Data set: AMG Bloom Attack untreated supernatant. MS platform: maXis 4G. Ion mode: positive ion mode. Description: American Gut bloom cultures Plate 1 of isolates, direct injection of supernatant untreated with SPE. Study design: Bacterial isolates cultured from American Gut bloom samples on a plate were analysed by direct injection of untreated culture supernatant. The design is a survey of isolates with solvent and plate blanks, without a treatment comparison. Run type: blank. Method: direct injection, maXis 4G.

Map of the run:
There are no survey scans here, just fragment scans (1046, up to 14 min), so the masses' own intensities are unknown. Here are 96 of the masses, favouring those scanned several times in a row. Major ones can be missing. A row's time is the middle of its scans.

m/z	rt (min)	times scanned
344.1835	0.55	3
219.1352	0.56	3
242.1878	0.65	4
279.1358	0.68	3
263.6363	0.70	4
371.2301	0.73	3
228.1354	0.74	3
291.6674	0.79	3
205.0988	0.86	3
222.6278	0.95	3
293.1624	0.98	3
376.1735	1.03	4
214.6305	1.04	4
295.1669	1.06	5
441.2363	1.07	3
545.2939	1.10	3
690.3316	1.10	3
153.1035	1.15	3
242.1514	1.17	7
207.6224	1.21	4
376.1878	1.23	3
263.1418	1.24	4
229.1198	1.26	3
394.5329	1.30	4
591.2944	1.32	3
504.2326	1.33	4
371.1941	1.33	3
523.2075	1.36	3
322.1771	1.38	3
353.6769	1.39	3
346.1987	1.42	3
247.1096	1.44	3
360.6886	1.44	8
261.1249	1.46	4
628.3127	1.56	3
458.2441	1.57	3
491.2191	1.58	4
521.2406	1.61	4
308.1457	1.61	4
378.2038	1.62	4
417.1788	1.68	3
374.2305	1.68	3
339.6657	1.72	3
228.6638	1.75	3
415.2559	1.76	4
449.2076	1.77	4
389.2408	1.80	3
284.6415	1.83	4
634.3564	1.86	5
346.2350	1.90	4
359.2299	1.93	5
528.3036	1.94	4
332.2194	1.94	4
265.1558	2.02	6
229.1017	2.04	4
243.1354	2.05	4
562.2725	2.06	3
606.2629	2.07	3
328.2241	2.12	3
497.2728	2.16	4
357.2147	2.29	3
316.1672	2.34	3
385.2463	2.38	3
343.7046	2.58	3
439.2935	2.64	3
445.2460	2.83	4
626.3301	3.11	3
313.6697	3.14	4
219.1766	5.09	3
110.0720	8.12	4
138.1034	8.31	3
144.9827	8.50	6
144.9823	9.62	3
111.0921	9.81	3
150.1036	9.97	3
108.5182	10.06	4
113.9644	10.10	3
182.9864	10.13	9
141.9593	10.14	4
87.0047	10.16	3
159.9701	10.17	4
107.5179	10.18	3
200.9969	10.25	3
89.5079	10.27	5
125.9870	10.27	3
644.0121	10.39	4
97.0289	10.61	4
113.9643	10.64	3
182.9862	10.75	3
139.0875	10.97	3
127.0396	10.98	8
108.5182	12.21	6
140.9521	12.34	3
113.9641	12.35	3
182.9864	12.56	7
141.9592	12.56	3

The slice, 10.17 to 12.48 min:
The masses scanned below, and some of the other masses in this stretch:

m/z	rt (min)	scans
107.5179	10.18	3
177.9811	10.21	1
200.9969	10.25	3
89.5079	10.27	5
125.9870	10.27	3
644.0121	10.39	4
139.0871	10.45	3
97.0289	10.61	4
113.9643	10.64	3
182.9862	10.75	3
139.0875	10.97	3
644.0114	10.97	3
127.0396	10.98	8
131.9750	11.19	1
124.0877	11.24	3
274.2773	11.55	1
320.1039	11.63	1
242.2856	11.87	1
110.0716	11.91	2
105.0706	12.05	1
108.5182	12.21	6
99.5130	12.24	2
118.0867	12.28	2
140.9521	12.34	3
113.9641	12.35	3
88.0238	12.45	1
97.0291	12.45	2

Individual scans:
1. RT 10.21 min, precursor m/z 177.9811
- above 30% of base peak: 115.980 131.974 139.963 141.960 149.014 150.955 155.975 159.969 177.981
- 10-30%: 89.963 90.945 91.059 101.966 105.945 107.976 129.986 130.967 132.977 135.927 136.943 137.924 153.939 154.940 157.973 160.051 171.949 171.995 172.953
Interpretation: Best ion formula, uncertain: C4H4NO5S+.

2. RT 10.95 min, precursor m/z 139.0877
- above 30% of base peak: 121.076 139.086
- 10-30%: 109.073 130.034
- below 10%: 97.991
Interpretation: Likely formula C7H10N2O ([M+H]+, ion C7H11N2O+). This scan alone may not settle the call. Estimated probability 0.81.
Chance of each structure for C7H10N2O [M+H]+:
  2-(3-methylpyrazin-2-yl)ethanol, Cc1nccnc1CCO 24%
  2-(6-methylpyrazin-2-yl)ethanol, Cc1cncc(CCO)n1 17%
  2-(5-methylpyrazin-2-yl)ethanol, Cc1cnc(CCO)cn1 4%
  3-(2-methyl-1H-imidazol-5-yl)prop-2-en-1-ol, Cc1ncc(C=CCO)[nH]1 3%
  none of these 52%
Assigned peaks:
  121.076 = C7H9N2+ loss of H2O
  139.086 = precursor

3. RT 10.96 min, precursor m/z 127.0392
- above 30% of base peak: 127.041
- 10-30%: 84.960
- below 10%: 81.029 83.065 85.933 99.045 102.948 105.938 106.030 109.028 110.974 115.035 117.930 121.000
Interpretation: Best ion formula, uncertain: C6H7O3+.

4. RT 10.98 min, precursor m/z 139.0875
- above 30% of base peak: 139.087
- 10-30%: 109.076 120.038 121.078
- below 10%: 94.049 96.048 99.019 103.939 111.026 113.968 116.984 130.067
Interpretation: Likely formula C7H10N2O ([M+H]+, ion C7H11N2O+).

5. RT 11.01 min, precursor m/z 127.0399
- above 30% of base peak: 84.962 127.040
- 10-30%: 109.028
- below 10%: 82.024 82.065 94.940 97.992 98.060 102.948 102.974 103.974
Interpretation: Composition C6H7O3+; not identified further.

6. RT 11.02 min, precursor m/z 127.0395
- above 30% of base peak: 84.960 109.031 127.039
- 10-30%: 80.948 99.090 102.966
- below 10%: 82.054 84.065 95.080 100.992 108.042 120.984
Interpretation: Best ion formula, uncertain: C6H7O3+. This scan alone may not settle the call.

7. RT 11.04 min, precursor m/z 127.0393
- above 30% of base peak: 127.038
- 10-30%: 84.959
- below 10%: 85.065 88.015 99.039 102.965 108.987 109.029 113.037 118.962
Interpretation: Precursor loses H2O to 109.029. Small ions: 109.029 C6H5O2+. No confident formula. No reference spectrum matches.

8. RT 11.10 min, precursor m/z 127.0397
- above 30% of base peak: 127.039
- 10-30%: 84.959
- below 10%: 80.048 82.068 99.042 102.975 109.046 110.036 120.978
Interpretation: Best ion formula, uncertain: C6H7O3+. This scan alone may not settle the call.

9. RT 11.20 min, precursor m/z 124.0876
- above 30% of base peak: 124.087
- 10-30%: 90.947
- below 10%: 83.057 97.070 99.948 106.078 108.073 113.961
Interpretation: Likely formula C6H9N3 ([M+H]+, ion C6H10N3+).

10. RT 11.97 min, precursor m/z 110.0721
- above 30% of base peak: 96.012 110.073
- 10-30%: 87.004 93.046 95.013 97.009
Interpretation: Best ion formula, uncertain: C5H8N3+. This scan alone may not settle the call.

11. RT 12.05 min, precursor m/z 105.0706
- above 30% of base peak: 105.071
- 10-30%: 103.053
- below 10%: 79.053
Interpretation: Composition C8H9+; not identified further. This scan alone may not settle the call.

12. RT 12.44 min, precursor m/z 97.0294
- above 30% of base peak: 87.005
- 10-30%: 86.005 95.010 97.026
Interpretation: Composition C5H5O2+; not identified further. This scan alone may not settle the call.

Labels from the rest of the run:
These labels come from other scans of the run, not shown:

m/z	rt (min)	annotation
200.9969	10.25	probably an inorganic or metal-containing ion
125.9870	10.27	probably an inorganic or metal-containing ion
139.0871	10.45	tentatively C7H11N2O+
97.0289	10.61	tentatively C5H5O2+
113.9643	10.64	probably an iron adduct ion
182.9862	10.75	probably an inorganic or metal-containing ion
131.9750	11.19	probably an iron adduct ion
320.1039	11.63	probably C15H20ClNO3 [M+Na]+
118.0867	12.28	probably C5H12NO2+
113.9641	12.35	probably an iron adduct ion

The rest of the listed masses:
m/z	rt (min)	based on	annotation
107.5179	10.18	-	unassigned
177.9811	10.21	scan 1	tentatively C4H4NO5S+
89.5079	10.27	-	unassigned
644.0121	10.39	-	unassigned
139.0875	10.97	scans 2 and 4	probably C7H10N2O [M+H]+
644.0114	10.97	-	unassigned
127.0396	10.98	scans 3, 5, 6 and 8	tentatively C6H7O3+
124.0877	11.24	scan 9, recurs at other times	probably C6H9N3 [M+H]+ (perhaps background, or a peak's tail)
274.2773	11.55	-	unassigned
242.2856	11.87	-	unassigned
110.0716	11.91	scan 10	tentatively C5H8N3+
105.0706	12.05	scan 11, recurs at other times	probably C8H9+ (perhaps background, or a peak's tail)
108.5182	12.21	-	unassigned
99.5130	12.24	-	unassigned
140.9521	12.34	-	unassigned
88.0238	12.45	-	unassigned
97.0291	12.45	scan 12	probably C5H5O2+